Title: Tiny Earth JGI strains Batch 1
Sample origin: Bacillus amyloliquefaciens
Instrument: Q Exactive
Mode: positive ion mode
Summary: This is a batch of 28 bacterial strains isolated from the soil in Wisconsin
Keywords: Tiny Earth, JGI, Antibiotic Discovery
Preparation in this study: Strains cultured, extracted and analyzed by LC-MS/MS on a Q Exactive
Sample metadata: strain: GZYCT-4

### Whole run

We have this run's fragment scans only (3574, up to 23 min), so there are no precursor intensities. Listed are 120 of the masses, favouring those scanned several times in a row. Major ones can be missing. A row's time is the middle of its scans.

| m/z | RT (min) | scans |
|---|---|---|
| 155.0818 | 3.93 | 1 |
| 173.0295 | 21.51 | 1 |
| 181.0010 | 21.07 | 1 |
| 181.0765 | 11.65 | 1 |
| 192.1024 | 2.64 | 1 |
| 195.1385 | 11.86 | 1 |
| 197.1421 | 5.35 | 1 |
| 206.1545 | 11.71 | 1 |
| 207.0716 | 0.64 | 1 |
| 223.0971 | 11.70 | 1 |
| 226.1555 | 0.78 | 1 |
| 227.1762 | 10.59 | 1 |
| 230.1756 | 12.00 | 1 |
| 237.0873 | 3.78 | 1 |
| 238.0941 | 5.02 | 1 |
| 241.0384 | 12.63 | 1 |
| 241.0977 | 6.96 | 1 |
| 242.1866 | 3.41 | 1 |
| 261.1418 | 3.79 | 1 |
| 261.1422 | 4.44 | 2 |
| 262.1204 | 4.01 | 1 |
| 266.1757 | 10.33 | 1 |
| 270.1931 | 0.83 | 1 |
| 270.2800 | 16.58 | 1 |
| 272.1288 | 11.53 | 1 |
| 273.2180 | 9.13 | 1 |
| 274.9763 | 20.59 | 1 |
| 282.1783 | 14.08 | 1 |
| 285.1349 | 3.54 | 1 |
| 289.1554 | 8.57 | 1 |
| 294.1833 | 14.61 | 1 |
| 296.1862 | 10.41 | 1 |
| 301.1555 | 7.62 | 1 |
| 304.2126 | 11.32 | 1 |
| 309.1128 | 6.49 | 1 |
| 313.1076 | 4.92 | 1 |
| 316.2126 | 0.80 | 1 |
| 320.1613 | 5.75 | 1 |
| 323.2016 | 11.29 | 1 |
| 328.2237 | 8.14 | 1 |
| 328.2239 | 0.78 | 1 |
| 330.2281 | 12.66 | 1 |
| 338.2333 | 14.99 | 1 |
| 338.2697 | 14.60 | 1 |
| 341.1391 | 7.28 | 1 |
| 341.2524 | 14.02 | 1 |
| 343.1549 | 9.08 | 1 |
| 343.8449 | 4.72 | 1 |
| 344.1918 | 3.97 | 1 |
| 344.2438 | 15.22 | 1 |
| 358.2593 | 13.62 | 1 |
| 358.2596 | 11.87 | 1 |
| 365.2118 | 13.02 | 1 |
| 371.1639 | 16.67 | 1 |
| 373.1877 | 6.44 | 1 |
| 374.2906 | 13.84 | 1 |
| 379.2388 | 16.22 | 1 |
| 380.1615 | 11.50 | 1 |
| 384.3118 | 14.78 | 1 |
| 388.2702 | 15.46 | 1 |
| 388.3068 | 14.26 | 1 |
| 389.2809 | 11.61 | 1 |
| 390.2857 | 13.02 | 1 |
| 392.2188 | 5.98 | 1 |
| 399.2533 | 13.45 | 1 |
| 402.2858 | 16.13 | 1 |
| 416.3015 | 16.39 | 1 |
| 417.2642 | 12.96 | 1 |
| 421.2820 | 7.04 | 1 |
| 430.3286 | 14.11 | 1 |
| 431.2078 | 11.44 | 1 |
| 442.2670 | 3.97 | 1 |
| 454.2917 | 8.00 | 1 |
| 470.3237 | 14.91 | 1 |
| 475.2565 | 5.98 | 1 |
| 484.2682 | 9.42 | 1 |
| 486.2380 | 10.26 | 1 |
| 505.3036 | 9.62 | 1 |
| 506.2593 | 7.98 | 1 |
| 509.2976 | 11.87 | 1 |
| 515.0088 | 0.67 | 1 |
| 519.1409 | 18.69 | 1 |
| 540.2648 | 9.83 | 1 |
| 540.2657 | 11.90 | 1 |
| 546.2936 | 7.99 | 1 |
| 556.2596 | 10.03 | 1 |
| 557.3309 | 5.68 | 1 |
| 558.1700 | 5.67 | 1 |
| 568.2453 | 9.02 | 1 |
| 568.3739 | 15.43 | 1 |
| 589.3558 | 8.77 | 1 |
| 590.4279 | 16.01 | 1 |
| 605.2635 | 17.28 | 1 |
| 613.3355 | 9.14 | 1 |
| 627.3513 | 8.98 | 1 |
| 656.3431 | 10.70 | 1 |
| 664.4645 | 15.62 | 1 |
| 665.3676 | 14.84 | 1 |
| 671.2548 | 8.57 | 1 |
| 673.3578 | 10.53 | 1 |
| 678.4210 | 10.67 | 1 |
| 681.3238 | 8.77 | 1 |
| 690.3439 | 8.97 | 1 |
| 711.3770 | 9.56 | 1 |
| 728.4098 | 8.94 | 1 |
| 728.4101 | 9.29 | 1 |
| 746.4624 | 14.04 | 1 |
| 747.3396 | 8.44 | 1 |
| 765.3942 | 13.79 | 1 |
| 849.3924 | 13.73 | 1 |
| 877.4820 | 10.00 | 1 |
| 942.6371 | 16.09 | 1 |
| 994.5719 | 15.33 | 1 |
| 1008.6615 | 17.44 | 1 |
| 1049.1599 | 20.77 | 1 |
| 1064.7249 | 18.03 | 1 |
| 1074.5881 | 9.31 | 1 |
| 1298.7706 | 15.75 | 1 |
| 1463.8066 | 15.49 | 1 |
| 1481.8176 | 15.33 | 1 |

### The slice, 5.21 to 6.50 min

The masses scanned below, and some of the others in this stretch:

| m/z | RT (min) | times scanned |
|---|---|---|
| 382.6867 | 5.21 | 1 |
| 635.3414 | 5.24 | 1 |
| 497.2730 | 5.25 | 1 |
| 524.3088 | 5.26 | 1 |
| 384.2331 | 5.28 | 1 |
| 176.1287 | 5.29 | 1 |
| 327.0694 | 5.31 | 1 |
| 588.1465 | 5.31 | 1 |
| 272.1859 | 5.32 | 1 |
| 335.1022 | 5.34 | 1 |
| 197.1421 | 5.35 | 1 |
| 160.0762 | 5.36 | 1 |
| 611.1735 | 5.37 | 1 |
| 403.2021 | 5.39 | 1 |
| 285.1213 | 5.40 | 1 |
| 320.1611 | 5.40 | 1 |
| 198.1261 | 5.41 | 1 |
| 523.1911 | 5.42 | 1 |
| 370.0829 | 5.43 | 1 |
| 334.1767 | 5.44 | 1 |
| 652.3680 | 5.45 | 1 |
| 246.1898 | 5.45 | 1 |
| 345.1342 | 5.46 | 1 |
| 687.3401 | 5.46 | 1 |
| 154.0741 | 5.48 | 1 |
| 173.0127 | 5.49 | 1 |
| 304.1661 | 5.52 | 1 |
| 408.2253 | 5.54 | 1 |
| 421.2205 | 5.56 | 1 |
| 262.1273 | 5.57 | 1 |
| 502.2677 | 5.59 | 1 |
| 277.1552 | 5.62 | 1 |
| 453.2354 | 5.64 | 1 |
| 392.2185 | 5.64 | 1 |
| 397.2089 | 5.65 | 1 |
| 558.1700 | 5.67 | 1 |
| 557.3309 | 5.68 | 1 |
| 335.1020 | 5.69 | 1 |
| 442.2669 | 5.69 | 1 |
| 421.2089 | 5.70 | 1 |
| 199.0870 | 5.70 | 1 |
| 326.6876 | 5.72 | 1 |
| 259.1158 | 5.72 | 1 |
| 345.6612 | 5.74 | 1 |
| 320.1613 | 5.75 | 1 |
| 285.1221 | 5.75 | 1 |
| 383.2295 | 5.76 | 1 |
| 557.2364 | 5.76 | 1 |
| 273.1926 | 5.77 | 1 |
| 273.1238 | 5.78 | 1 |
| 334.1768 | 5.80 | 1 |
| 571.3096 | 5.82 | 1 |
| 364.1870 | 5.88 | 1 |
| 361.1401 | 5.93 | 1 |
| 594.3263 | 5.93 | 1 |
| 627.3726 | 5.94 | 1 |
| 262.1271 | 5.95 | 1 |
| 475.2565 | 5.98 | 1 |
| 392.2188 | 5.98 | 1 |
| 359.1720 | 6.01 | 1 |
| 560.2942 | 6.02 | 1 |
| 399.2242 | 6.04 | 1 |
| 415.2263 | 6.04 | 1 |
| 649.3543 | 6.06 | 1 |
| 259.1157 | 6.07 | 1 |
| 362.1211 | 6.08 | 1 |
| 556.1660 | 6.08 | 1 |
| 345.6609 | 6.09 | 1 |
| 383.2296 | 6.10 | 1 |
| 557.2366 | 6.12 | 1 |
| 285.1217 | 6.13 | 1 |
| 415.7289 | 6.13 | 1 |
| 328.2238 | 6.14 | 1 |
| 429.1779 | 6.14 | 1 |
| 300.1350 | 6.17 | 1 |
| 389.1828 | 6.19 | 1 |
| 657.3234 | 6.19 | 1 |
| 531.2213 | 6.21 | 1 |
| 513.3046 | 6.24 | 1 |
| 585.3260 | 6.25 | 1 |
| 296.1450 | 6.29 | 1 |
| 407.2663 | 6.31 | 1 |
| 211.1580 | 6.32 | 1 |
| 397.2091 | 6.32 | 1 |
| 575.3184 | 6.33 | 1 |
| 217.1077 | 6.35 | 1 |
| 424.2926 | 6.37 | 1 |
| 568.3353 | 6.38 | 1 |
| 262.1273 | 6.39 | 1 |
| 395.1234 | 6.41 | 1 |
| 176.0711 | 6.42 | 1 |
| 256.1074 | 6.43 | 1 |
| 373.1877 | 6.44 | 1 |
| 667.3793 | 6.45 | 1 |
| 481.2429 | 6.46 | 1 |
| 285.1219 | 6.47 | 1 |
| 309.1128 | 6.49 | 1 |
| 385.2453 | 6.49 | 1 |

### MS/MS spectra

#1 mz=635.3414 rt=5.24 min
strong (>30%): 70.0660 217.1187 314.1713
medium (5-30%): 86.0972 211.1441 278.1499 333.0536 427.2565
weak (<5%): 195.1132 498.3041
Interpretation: Ion C30H47N6O9+, likely [M+H]+ of C30H46N6O9; structure open. (p = 0.76).
Peak assignments:
- m/z 427.2565 C20H35N4O6+
- m/z 217.1187 C9H17N2O4+
- m/z 211.1441 C11H19N2O2+
- m/z 195.1132 C10H15N2O2+
- m/z 86.0972 C5H12N+
- m/z 70.0660 C4H8N+
Candidates for C30H46N6O9 [M+H]+, with the chance of each:
- CC(C)CC(NC(=O)C1CCCN1C(=O)C1CCC(=O)N1)C(=O)N1CCCC1C(=O)N1CCCC1C(=O)NC(C(=O)O)C(C)O (in silico) 0.12
- none of these 0.88

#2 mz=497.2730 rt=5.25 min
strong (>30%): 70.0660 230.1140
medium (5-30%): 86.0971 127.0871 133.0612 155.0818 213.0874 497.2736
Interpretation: Tentatively CCC(C)C(NC(=O)C1CCCN1C(=O)CN)C(=O)N1CCCC1C(=O)NC(CC(N)=O)C(=O)O or a related isomer (C22H36N6O7, [M+H]+). (p = 0.52).
Peak assignments:
- m/z 497.2736 precursor
- m/z 230.1140 C9H16N3O4+
- m/z 213.0874 C9H13N2O4+
- m/z 155.0818 C7H11N2O2+
- m/z 133.0612 C4H9N2O3+
- m/z 127.0871 C6H11N2O+
- m/z 86.0971 C5H12N+
- m/z 70.0660 C4H8N+
Candidates for C22H36N6O7 [M+H]+, with the chance of each:
- CCC(C)C(NC(=O)C1CCCN1C(=O)CN)C(=O)N1CCCC1C(=O)NC(CC(N)=O)C(=O)O 0.20
- CC(C)CC(NC(=O)C1CCCN1C(=O)CN)C(=O)N1CCCC1C(=O)NC(CC(N)=O)C(=O)O (in silico) 0.06
- none of these 0.74

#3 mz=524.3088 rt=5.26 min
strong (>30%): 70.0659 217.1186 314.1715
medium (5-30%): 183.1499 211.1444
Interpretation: Ion C25H42N5O7+, likely [M+H]+ of C25H41N5O7; structure open. (p = 0.97).
Peak assignments:
- m/z 314.1715 C14H24N3O5+
- m/z 217.1186 C9H17N2O4+
- m/z 211.1444 C11H19N2O2+
- m/z 183.1499 C10H19N2O+
- m/z 70.0659 C4H8N+
Candidates for C25H41N5O7 [M+H]+, with the chance of each:
- CCC(C)C(NC(=O)C1CCCN1)C(=O)N1CCCC1C(=O)N1CCCC1C(=O)NC(C(=O)O)C(C)O (in silico) 0.13
- none of these 0.87

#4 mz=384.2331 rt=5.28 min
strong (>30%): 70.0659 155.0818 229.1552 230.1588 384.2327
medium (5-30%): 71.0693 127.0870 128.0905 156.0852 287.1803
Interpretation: Tentative composition C18H31N4O5+. The selected precursor is its M+1 isotope peak. (p = 0.73)

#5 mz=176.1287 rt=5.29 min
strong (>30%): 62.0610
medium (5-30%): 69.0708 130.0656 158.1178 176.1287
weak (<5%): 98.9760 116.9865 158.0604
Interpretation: Ion C8H18NO3+, likely [M+H]+ of C8H17NO3; structure open. (p = 0.97). Class: Organonitrogen compounds.
Peak assignments:
- m/z 176.1287 precursor
- m/z 158.1178 C8H16NO2+ loss of H2O
- m/z 69.0708 C5H9+
- m/z 62.0610 C2H8NO+

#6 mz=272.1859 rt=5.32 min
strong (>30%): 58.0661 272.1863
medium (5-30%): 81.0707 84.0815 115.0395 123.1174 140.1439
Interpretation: Ion C14H26NO4+, likely [M+H]+ of C14H25NO4; structure open. (p = 0.98).
Peak assignments:
- m/z 272.1863 precursor
- m/z 140.1439 C9H18N+
- m/z 123.1174 C9H15+
- m/z 115.0395 C5H7O3+
- m/z 84.0815 C5H10N+
- m/z 81.0707 C6H9+
- m/z 58.0661 C3H8N+
Candidates for C14H25NO4 [M+H]+, with the chance of each:
- COC(=O)CCC(=O)OC1CC(C)(C)NC(C)(C)C1 0.25
- CC1(C)CC(OC(=O)CCCC(=O)O)CC(C)(C)N1 0.23
- CC(CC(=O)OC1CC(C)(C)NC(C)(C)C1)C(=O)O 0.04
- none of these 0.48

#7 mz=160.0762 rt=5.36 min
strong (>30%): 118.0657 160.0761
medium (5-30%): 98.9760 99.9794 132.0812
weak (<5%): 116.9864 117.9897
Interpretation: [M+H]+ of C10H9NO; best candidate, uncertain: Indole-3-acetaldehyde, O=CCc1c[nH]c2ccccc12. (p = 0.59).
Peak assignments:
- m/z 160.0761 precursor
- m/z 132.0812 C9H10N+ loss of CO
- m/z 118.0657 C8H8N+ loss of C2H2O
Candidates for C10H9NO [M+H]+, with the chance of each:
- Indole-3-acetaldehyde, O=CCc1c[nH]c2ccccc12 0.59
- none of these 0.41

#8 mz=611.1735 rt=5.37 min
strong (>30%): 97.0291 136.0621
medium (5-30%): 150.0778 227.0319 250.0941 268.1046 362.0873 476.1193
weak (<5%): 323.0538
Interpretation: Ion C21H28N10O10P+, likely [M+H]+ of C21H27N10O10P; structure open. (p = 0.96). Class: Purine nucleotides.
Peak assignments:
- m/z 362.0873 C11H17N5O7P+
- m/z 150.0778 C6H8N5+
- m/z 136.0621 C5H6N5+
- m/z 97.0291 C5H5O2+

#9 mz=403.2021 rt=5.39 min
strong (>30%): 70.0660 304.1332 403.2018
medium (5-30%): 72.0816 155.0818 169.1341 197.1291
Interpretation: Ion C17H31N4O5S+, likely [M+H]+ of C17H30N4O5S; structure open. (p = 0.90).
Peak assignments:
- m/z 403.2018 precursor
- m/z 304.1332 C12H22N3O4S+ loss of C5H9NO
- m/z 197.1291 C10H17N2O2+
- m/z 169.1341 C9H17N2O+
- m/z 155.0818 C7H11N2O2+
- m/z 72.0816 C4H10N+
- m/z 70.0660 C4H8N+
Candidates for C17H30N4O5S [M+H]+, with the chance of each:
- CSCCC(NC(=O)CNC(=O)C1CCCN1C(=O)C(N)C(C)C)C(=O)O (in silico) 0.20
- none of these 0.80

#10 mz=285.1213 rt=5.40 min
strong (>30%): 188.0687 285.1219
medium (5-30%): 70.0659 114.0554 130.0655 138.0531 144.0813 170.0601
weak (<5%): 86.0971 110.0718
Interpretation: Ion C14H18N2NaO3+, likely [M+Na]+ of C14H18N2O3; structure open. (p = 0.96). Class: Carboxylic acids and derivatives.
Peak assignments:
- m/z 285.1219 precursor
- m/z 188.0687 C9H11NNaO2+ loss of C5H7NO
- m/z 170.0601 C11H8NO+
- m/z 144.0813 C10H10N+
- m/z 138.0531 C5H9NNaO2+
- m/z 130.0655 C9H8N+
- m/z 114.0554 C5H8NO2+
- m/z 86.0971 C5H12N+
- m/z 70.0659 C4H8N+
Candidates for C14H18N2O3 [M+Na]+, with the chance of each:
- Prolylyphenylalanine, O=C(O)C(Cc1ccccc1)NC(=O)C1CCCN1 0.10
- none of these 0.90

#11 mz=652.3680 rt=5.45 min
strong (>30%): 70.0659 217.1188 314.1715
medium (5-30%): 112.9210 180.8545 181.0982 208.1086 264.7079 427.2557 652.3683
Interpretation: Ion C30H50N7O9+, likely [M+H]+ of C30H49N7O9; structure open. (p = 0.92).
Peak assignments:
- m/z 652.3683 precursor
- m/z 314.1715 C14H24N3O5+
- m/z 217.1188 C9H17N2O4+
- m/z 208.1086 C10H14N3O2+
- m/z 181.0982 C9H13N2O2+
- m/z 70.0659 C4H8N+

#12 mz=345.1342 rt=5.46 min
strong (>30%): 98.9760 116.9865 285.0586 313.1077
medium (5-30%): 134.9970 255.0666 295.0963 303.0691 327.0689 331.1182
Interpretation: Tentative composition C19H21O6+. Some main peaks are unassigned, so the spectrum may be mixed.

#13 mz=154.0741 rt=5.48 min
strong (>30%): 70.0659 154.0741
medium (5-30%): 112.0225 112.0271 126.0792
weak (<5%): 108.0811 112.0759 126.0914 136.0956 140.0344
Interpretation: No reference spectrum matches. No formula scored well. Losses from the precursor: CO to 126.0792, C3H6 to 112.0271. By mass alone: 112.0759 C6H10NO+, 108.0811 C7H10N+.

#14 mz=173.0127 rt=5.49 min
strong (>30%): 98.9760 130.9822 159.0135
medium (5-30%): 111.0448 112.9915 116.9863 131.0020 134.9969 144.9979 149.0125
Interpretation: Reads as calcium adduct ion (CaC5H9O4+). (p = 0.53)

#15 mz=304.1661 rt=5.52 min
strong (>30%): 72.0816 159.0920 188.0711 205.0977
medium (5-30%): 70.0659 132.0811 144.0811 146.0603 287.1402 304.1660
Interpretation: [M+H]+ of Val-trp (C16H21N3O3); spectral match. c1cccc2c(CC(NC(=O)C(N)C(C)C)C(=O)O)c[nH]c12.
Peak assignments:
- m/z 304.1660 precursor
- m/z 287.1402 C16H19N2O3+ loss of NH3
- m/z 205.0977 C11H13N2O2+ loss of C5H9NO
- m/z 188.0711 C11H10NO2+
- m/z 159.0920 C10H11N2+ tryptophan immonium
- m/z 146.0603 C9H8NO+
- m/z 144.0811 C10H10N+
- m/z 132.0811 C9H10N+
- m/z 72.0816 C4H10N+ valine immonium
- m/z 70.0659 C4H8N+

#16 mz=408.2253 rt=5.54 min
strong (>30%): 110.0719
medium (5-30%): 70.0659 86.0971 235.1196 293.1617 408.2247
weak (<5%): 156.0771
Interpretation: Ion C19H30N5O5+, likely [M+H]+ of C19H29N5O5; structure open. (p = 0.98).
Peak assignments:
- m/z 408.2247 precursor
- m/z 293.1617 C14H21N4O3+
- m/z 235.1196 C11H15N4O2+
- m/z 156.0771 C6H10N3O2+
- m/z 110.0719 C5H8N3+
- m/z 86.0971 C5H12N+
- m/z 70.0659 C4H8N+
Candidates for C19H29N5O5 [M+H]+, with the chance of each:
- CCC(C)C(NC(C)=O)C(=O)NC(Cc1cnc[nH]1)C(=O)N1CCCC1C(=O)O (in silico) 0.09
- CC(=O)NC(CC(C)C)C(=O)NC(Cc1cnc[nH]1)C(=O)N1CCCC1C(=O)O (in silico) 0.06
- none of these 0.85

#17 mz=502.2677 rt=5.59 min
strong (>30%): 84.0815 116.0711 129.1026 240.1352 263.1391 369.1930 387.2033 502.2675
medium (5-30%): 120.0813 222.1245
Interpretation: Ion C25H36N5O6+, likely [M+H]+ of C25H35N5O6; structure open. (p = 0.94).
Peak assignments:
- m/z 502.2675 precursor
- m/z 387.2033 C20H27N4O4+
- m/z 369.1930 C20H25N4O3+
- m/z 240.1352 C11H18N3O3+
- m/z 222.1245 C11H16N3O2+
- m/z 129.1026 C6H13N2O+
- m/z 120.0813 C8H10N+
- m/z 116.0711 C5H10NO2+
- m/z 84.0815 C5H10N+
Candidates for C25H35N5O6 [M+H]+, with the chance of each:
- NCCCCC(NC(=O)C1CCC(=O)N1)C(=O)NC(Cc1ccccc1)C(=O)N1CCCC1C(=O)O (in silico) 0.20
- none of these 0.80

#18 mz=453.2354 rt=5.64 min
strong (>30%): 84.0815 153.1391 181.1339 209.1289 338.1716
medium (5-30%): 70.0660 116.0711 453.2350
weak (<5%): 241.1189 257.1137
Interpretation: Ion C21H33N4O7+, likely [M+H]+ of C21H32N4O7; structure open. (p = 0.91).
Peak assignments:
- m/z 453.2350 precursor
- m/z 338.1716 C16H24N3O5+
- m/z 257.1137 C11H17N2O5+
- m/z 241.1189 C11H17N2O4+
- m/z 209.1289 C11H17N2O2+
- m/z 181.1339 C10H17N2O+
- m/z 153.1391 C9H17N2+
- m/z 116.0711 C5H10NO2+
- m/z 84.0815 C5H10N+
- m/z 70.0660 C4H8N+

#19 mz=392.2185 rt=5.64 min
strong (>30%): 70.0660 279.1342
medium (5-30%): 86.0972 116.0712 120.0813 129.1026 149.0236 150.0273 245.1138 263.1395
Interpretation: Ion C20H30N3O5+, likely [M+H]+ of C20H29N3O5; structure open. (p = 0.97).
Peak assignments:
- m/z 279.1342 C14H19N2O4+
- m/z 263.1395 C14H19N2O3+
- m/z 245.1138 C10H17N2O5+
- m/z 149.0236 C8H5O3+
- m/z 129.1026 C6H13N2O+
- m/z 120.0813 C8H10N+
- m/z 116.0712 C5H10NO2+
- m/z 86.0972 C5H12N+
- m/z 70.0660 C4H8N+

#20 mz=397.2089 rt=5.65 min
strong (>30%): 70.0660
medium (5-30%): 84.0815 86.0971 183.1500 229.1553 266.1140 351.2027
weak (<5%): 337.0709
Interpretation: Ion C18H29N4O6+, likely [M+H]+ of C18H28N4O6; structure open. (p = 0.88).
Peak assignments:
- m/z 266.1140 C12H16N3O4+
- m/z 229.1553 C11H21N2O3+
- m/z 183.1500 C10H19N2O+
- m/z 86.0971 C5H12N+
- m/z 84.0815 C5H10N+
- m/z 70.0660 C4H8N+
Candidates for C18H28N4O6 [M+H]+, with the chance of each:
- CCC(C)C(NC(=O)C1CCCN1C(=O)CNC(=O)C1CCC(=O)N1)C(=O)O (in silico) 0.11
- CC(C)CC(NC(=O)C1CCCN1C(=O)CNC(=O)C1CCC(=O)N1)C(=O)O (in silico) 0.03
- none of these 0.86

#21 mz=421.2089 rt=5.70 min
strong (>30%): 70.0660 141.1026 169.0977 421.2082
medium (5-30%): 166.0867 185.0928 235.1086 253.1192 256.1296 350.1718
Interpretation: Ion C20H29N4O6+, likely [M+H]+ of C20H28N4O6; structure open. (p = 0.99). Class: Polypeptides.
Peak assignments:
- m/z 421.2082 precursor
- m/z 350.1718 C17H24N3O5+ loss of C3H5NO
- m/z 256.1296 C11H18N3O4+
- m/z 253.1192 C12H17N2O4+
- m/z 235.1086 C12H15N2O3+
- m/z 185.0928 C8H13N2O3+
- m/z 169.0977 C8H13N2O2+
- m/z 166.0867 C9H12NO2+
- m/z 141.1026 C7H13N2O+
- m/z 70.0660 C4H8N+
Candidates for C20H28N4O6 [M+H]+, with the chance of each:
- CC(N)C(=O)N1CCCC1C(=O)NC(CO)C(=O)NC(Cc1ccccc1)C(=O)O (in silico) 0.22
- none of these 0.78

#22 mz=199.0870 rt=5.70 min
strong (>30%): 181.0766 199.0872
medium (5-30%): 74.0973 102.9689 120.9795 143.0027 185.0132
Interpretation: Ion C12H11N2O+, likely [M+H]+ of C12H10N2O; structure open. (p = 0.97).
Peak assignments:
- m/z 199.0872 precursor
- m/z 181.0766 C12H9N2+ loss of H2O

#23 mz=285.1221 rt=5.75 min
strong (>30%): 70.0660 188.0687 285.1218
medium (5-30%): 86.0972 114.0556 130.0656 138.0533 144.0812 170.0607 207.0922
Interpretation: Ion C14H18N2NaO3+, likely [M+Na]+ of C14H18N2O3; structure open. (p = 0.95). Class: Carboxylic acids and derivatives.
Peak assignments:
- m/z 285.1218 precursor
- m/z 207.0922 C14H11N2+
- m/z 188.0687 C9H11NNaO2+ loss of C5H7NO
- m/z 170.0607 C11H8NO+
- m/z 144.0812 C10H10N+
- m/z 138.0533 C5H9NNaO2+
- m/z 130.0656 C9H8N+
- m/z 114.0556 C5H8NO2+
- m/z 86.0972 C5H12N+
- m/z 70.0660 C4H8N+
Candidates for C14H18N2O3 [M+Na]+, with the chance of each:
- Prolylyphenylalanine, O=C(O)C(Cc1ccccc1)NC(=O)C1CCCN1 0.10
- none of these 0.90

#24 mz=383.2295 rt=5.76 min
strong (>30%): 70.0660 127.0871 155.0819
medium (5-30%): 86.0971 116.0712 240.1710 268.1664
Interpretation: Ion C18H31N4O5+, likely [M+H]+ of C18H30N4O5; structure open. (p = 0.97).
Peak assignments:
- m/z 268.1664 C13H22N3O3+
- m/z 240.1710 C12H22N3O2+
- m/z 155.0819 C7H11N2O2+
- m/z 127.0871 C6H11N2O+
- m/z 116.0712 C5H10NO2+
- m/z 86.0971 C5H12N+
- m/z 70.0660 C4H8N+
Candidates for C18H30N4O5 [M+H]+, with the chance of each:
- CCC(C)C(NC(=O)C1CCCN1C(=O)CN)C(=O)N1CCCC1C(=O)O 0.21
- CC(C)CC(NC(=O)C1CCCN1C(=O)CN)C(=O)N1CCCC1C(=O)O (in silico) 0.08
- none of these 0.71

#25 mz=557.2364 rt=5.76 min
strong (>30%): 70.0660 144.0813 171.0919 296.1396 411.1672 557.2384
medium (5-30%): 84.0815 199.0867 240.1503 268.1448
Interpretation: Ion C26H33N6O8+, likely [M+H]+ of C26H32N6O8; structure open. (p = 0.95).
Peak assignments:
- m/z 557.2384 precursor
- m/z 411.1672 C21H23N4O5+
- m/z 296.1396 C17H18N3O2+
- m/z 268.1448 C16H18N3O+
- m/z 240.1503 C15H18N3+
- m/z 199.0867 C12H11N2O+
- m/z 171.0919 C11H11N2+
- m/z 144.0813 C10H10N+
- m/z 84.0815 C5H10N+
- m/z 70.0660 C4H8N+
Candidates for C26H32N6O8 [M+H]+, with the chance of each:
- NC(=O)CCC(NC(=O)C(CC(=O)O)NC(=O)C1Cc2c([nH]c3ccccc23)CN1C(=O)C1CCCN1)C(=O)O (in silico) 0.10
- none of these 0.90

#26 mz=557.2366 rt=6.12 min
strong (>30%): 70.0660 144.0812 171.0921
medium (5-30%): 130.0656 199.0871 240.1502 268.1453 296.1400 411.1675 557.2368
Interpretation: Ion C26H33N6O8+, likely [M+H]+ of C26H32N6O8; structure open. (p = 0.97).
Peak assignments:
- m/z 557.2368 precursor
- m/z 411.1675 C21H23N4O5+
- m/z 296.1400 C17H18N3O2+
- m/z 268.1453 C16H18N3O+
- m/z 240.1502 C15H18N3+
- m/z 199.0871 C12H11N2O+
- m/z 171.0921 C11H11N2+
- m/z 144.0812 C10H10N+
- m/z 130.0656 C9H8N+
- m/z 70.0660 C4H8N+
Candidates for C26H32N6O8 [M+H]+, with the chance of each:
- NC(=O)CCC(NC(=O)C(CC(=O)O)NC(=O)C1Cc2c([nH]c3ccccc23)CN1C(=O)C1CCCN1)C(=O)O (in silico) 0.10
- none of these 0.90

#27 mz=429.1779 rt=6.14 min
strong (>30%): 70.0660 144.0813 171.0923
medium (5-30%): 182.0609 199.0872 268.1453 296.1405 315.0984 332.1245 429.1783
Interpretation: Ion C21H25N4O6+, likely [M+H]+ of C21H24N4O6; structure open. (p = 0.99). Class: Carboxylic acids and derivatives.
Peak assignments:
- m/z 429.1783 precursor
- m/z 332.1245 C16H18N3O5+ loss of C5H7NO
- m/z 315.0984 C16H15N2O5+
- m/z 296.1405 C17H18N3O2+
- m/z 268.1453 C16H18N3O+
- m/z 199.0872 C12H11N2O+
- m/z 182.0609 C12H8NO+
- m/z 171.0923 C11H11N2+
- m/z 144.0813 C10H10N+
- m/z 70.0660 C4H8N+
Candidates for C21H24N4O6 [M+H]+, with the chance of each:
- O=C(O)CC(NC(=O)C1Cc2c([nH]c3ccccc23)CN1C(=O)C1CCCN1)C(=O)O (in silico) 0.22
- none of these 0.78

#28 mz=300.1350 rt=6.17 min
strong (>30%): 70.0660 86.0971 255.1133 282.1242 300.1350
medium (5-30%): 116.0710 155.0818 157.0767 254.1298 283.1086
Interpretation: Ion formula C16H18N3O3+; adduct and structure open. (p = 1.00).
Peak assignments:
- m/z 300.1350 precursor
- m/z 283.1086 C16H15N2O3+ loss of NH3
- m/z 282.1242 C16H16N3O2+ loss of H2O
- m/z 255.1133 C15H15N2O2+ loss of CH3NO
- m/z 254.1298 C15H16N3O+ loss of CH2O2
- m/z 157.0767 C10H9N2+
- m/z 155.0818 C7H11N2O2+
- m/z 116.0710 C5H10NO2+
- m/z 86.0971 C5H12N+
- m/z 70.0660 C4H8N+
Candidates for C16H17N3O3 [M+H]+, with the chance of each:
- O=C1C2CC3(O)c4ccccc4NC3N2C(=O)C2CCCN12 0.19
- none of these 0.81

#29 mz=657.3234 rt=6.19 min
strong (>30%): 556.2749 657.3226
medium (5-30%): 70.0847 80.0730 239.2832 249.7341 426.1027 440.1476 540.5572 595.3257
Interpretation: Ion formula C30H46N6NaO9+; adduct and structure open. This ion alone may not settle the call. (p = 0.96).
Peak assignments:
- m/z 657.3226 precursor
- m/z 595.3257 C29H44N6NaO6+ loss of CH2O3
- m/z 556.2749 C26H39N5NaO7+
- m/z 426.1027 C17H17N5NaO7+

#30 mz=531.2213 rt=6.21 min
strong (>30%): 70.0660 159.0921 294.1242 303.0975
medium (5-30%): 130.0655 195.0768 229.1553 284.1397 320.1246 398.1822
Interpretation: Ion C24H31N6O8+, likely [M+H]+ of C24H30N6O8; structure open. (p = 0.98).
Peak assignments:
- m/z 398.1822 C19H28NO8+
- m/z 320.1246 C15H18N3O5+
- m/z 303.0975 C13H13N5O4+•
- m/z 294.1242 C17H16N3O2+
- m/z 284.1397 C16H18N3O2+
- m/z 229.1553 C11H21N2O3+
- m/z 195.0768 C9H11N2O3+
- m/z 159.0921 C10H11N2+
- m/z 130.0655 C9H8N+
- m/z 70.0660 C4H8N+
Candidates for C24H30N6O8 [M+H]+, with the chance of each:
- NC(=O)CC(N)C(=O)N1CCCC1C(=O)NC(Cc1c[nH]c2ccccc12)C(=O)NC(CC(=O)O)C(=O)O (in silico) 0.22
- none of these 0.78

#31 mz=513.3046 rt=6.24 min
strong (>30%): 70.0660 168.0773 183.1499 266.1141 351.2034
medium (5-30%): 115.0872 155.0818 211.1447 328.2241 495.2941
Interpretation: Ion C23H41N6O7+, likely [M+H]+ of C23H40N6O7; structure open. (p = 0.99).
Peak assignments:
- m/z 495.2941 C23H39N6O6+ loss of H2O
- m/z 351.2034 C17H27N4O4+
- m/z 328.2241 C16H30N3O4+
- m/z 266.1141 C12H16N3O4+
- m/z 211.1447 C11H19N2O2+
- m/z 183.1499 C10H19N2O+
- m/z 168.0773 C7H10N3O2+
- m/z 155.0818 C7H11N2O2+
- m/z 115.0872 C5H11N2O+
- m/z 70.0660 C4H8N+

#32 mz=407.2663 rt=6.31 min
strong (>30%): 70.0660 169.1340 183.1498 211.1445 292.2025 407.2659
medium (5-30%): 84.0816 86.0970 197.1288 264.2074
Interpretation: Ion formula C21H35N4O4+; adduct and structure open. (p = 1.00).
Peak assignments:
- m/z 407.2659 precursor
- m/z 292.2025 C16H26N3O2+
- m/z 264.2074 C15H26N3O+
- m/z 211.1445 C11H19N2O2+
- m/z 197.1288 C10H17N2O2+
- m/z 183.1498 C10H19N2O+
- m/z 169.1340 C9H17N2O+
- m/z 86.0970 C5H12N+
- m/z 84.0816 C5H10N+
- m/z 70.0660 C4H8N+

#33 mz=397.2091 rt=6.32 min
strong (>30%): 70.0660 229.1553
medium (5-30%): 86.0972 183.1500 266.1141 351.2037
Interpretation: Ion C18H29N4O6+, likely [M+H]+ of C18H28N4O6; structure open. (p = 0.91).
Peak assignments:
- m/z 351.2037 C17H27N4O4+ loss of CH2O2
- m/z 266.1141 C12H16N3O4+
- m/z 229.1553 C11H21N2O3+
- m/z 183.1500 C10H19N2O+
- m/z 86.0972 C5H12N+
- m/z 70.0660 C4H8N+
Candidates for C18H28N4O6 [M+H]+, with the chance of each:
- CCC(C)C(NC(=O)C1CCCN1C(=O)CNC(=O)C1CCC(=O)N1)C(=O)O (in silico) 0.11
- CC(C)CC(NC(=O)C1CCCN1C(=O)CNC(=O)C1CCC(=O)N1)C(=O)O (in silico) 0.03
- none of these 0.86

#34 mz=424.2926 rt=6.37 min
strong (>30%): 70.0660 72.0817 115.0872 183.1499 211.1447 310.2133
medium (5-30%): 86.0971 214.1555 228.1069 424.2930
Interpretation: Ion C21H38N5O4+, likely [M+H]+ of C21H37N5O4; structure open. (p = 0.99).
Peak assignments:
- m/z 424.2930 precursor
- m/z 310.2133 C16H28N3O3+
- m/z 214.1555 C10H20N3O2+
- m/z 211.1447 C11H19N2O2+
- m/z 183.1499 C10H19N2O+
- m/z 115.0872 C5H11N2O+
- m/z 86.0971 C5H12N+
- m/z 72.0817 C4H10N+
- m/z 70.0660 C4H8N+

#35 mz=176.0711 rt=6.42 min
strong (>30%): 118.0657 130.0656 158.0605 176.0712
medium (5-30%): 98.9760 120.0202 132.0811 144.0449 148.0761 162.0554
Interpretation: Ion C10H10NO2+, likely [M+H]+ of C10H9NO2; structure open. (p = 0.90).
Peak assignments:
- m/z 176.0712 precursor
- m/z 162.0554 C9H8NO2+ loss of CH2
- m/z 158.0605 C10H8NO+ loss of H2O
- m/z 148.0761 C9H10NO+ loss of CO
- m/z 144.0449 C9H6NO+ loss of CH4O
- m/z 132.0811 C9H10N+ loss of CO2
- m/z 130.0656 C9H8N+ loss of CH2O2
- m/z 118.0657 C8H8N+ loss of C2H2O2

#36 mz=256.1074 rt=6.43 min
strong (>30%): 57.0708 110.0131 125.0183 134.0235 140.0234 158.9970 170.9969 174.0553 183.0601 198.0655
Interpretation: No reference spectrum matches. No formula scored well.

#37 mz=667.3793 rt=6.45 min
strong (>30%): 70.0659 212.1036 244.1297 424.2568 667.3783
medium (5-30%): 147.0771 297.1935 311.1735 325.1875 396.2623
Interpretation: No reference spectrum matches. No formula scored well. By mass alone: 147.0771 C5H11N2O3+, 70.0659 C4H8N+. Often a marker: 70.0659 (proline immonium); isomers are possible.

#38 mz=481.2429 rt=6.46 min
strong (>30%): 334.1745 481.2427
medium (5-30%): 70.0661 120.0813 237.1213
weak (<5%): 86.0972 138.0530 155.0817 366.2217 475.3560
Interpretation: Ion C24H34N4NaO5+, likely [M+Na]+ of C24H34N4O5; structure open. (p = 0.91). Class: Polypeptides. This scan alone may not settle the call.
Peak assignments:
- m/z 481.2427 precursor
- m/z 334.1745 C15H25N3NaO4+
- m/z 237.1213 C10H18N2NaO3+
- m/z 155.0817 C7H11N2O2+
- m/z 138.0530 C5H9NNaO2+
- m/z 120.0813 C8H10N+
- m/z 86.0972 C5H12N+
- m/z 70.0661 C4H8N+
Candidates for C24H34N4O5 [M+Na]+, with the chance of each:
- CC(C)C(N)C(=O)N1CCCC1C(=O)N1CCCC1C(=O)NC(Cc1ccccc1)C(=O)O (in silico) 0.20
- none of these 0.80

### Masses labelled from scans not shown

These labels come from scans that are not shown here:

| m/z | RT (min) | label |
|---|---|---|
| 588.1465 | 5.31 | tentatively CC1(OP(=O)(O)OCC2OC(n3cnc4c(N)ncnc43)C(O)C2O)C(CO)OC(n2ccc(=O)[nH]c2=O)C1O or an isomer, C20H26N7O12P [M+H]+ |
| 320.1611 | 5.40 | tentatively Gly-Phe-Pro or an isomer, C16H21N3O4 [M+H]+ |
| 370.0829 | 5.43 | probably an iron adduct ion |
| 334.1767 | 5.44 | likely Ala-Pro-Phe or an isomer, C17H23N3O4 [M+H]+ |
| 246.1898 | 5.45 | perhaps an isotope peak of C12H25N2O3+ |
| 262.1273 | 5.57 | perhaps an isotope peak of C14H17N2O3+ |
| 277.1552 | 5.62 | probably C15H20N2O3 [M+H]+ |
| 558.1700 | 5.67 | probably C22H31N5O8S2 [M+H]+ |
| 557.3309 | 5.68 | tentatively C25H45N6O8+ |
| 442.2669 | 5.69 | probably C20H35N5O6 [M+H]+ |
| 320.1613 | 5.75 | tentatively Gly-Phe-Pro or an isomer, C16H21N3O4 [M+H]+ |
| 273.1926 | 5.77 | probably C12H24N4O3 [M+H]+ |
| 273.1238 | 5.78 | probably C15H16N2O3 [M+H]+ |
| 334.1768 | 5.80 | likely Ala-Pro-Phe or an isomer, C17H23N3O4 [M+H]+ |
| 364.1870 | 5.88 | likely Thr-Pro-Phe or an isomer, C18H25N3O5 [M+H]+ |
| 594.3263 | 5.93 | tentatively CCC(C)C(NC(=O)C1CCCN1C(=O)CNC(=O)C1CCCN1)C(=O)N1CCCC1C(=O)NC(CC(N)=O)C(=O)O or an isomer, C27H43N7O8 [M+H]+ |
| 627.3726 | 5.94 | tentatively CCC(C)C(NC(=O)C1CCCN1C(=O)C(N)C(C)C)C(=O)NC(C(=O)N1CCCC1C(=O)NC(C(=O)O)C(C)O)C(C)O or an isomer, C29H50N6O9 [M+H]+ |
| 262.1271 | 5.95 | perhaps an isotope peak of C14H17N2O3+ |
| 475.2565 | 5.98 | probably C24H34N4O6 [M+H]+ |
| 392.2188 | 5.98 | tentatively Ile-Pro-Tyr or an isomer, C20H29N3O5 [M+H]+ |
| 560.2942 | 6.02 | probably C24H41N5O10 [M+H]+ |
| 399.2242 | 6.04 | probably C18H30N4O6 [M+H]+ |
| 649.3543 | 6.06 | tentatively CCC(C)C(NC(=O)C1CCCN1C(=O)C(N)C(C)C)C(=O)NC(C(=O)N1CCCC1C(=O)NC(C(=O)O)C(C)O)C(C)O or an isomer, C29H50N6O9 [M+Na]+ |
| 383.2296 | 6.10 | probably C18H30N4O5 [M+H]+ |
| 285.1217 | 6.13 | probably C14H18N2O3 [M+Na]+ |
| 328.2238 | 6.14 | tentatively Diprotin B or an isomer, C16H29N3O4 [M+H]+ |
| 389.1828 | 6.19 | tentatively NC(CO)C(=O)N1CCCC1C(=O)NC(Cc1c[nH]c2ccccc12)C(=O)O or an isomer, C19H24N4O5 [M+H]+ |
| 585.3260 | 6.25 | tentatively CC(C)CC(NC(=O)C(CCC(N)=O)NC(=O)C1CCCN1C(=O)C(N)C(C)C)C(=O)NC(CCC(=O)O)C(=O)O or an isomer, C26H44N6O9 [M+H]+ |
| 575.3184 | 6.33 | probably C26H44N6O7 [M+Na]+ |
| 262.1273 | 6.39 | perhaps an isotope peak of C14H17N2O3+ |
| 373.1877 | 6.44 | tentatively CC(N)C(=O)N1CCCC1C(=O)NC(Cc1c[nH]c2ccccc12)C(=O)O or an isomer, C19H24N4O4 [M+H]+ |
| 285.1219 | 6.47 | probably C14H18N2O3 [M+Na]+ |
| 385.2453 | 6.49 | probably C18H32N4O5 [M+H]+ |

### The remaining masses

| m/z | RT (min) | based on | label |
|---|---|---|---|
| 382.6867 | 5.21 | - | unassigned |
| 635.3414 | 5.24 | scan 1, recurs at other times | probably C30H46N6O9 [M+H]+ (perhaps background, or a peak's tail) |
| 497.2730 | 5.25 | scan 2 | tentatively CCC(C)C(NC(=O)C1CCCN1C(=O)CN)C(=O)N1CCCC1C(=O)NC(CC(N)=O)C(=O)O or an isomer, C22H36N6O7 [M+H]+ |
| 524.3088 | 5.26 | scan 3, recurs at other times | probably C25H41N5O7 [M+H]+ (perhaps background, or a peak's tail) |
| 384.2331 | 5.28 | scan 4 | perhaps an isotope peak of C18H31N4O5+ |
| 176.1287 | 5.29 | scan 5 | probably C8H17NO3 [M+H]+ |
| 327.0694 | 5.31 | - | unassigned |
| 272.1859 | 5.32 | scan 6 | probably C14H25NO4 [M+H]+ |
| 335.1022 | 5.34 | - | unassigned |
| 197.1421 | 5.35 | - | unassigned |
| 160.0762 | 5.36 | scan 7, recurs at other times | tentatively Indole-3-acetaldehyde, C10H9NO [M+H]+ (perhaps background, or a peak's tail) |
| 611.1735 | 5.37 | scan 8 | probably C21H27N10O10P [M+H]+ |
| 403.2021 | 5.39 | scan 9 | probably C17H30N4O5S [M+H]+ |
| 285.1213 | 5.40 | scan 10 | probably C14H18N2O3 [M+Na]+ |
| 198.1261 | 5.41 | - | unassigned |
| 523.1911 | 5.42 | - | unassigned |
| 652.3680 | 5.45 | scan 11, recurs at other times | probably C30H49N7O9 [M+H]+ (perhaps background, or a peak's tail) |
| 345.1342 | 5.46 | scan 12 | tentatively C19H21O6+ (the spectrum may be mixed) |
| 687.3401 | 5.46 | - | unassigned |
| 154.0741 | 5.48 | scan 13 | unassigned |
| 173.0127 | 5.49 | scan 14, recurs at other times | probably a calcium adduct ion (perhaps background, or a peak's tail) |
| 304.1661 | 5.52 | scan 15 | putatively Val-trp, C16H21N3O3 [M+H]+ |
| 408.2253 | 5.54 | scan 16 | probably C19H29N5O5 [M+H]+ |
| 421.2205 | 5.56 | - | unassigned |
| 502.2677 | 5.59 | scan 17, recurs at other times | probably C25H35N5O6 [M+H]+ (perhaps background, or a peak's tail) |
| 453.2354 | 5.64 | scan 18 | probably C21H32N4O7 [M+H]+ |
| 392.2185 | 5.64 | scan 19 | probably C20H29N3O5 [M+H]+ |
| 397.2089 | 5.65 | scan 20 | probably C18H28N4O6 [M+H]+ |
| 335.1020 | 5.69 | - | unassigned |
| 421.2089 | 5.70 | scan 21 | probably C20H28N4O6 [M+H]+ |
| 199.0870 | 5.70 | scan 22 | probably C12H10N2O [M+H]+ |
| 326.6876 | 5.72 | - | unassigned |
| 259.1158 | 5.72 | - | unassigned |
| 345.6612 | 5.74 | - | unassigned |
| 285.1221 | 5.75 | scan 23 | probably C14H18N2O3 [M+Na]+ |
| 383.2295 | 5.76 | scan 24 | probably C18H30N4O5 [M+H]+ |
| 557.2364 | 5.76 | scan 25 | probably C26H32N6O8 [M+H]+ |
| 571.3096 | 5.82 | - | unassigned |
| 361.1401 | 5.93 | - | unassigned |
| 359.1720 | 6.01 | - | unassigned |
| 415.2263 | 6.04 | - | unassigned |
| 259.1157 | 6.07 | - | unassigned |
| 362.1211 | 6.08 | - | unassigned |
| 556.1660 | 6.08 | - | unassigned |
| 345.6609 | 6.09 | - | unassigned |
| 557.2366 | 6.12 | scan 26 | probably C26H32N6O8 [M+H]+ |
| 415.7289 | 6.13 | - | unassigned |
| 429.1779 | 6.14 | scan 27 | probably C21H24N4O6 [M+H]+ |
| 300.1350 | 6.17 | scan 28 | C16H18N3O3+ |
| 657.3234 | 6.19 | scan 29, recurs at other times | probably C30H46N6NaO9+ (perhaps background, or a peak's tail) |
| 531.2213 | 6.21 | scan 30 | probably C24H30N6O8 [M+H]+ |
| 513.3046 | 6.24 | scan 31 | probably C23H40N6O7 [M+H]+ |
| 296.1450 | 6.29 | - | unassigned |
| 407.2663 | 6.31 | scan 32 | C21H35N4O4+ |
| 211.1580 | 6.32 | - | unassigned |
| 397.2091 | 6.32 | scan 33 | probably C18H28N4O6 [M+H]+ |
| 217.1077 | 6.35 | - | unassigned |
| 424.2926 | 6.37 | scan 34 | probably C21H37N5O4 [M+H]+ |
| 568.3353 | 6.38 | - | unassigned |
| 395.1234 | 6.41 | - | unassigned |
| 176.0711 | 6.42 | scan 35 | probably C10H9NO2 [M+H]+ |
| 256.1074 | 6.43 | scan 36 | unassigned |
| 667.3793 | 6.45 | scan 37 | unassigned |
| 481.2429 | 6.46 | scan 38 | probably C24H34N4O5 [M+Na]+ |
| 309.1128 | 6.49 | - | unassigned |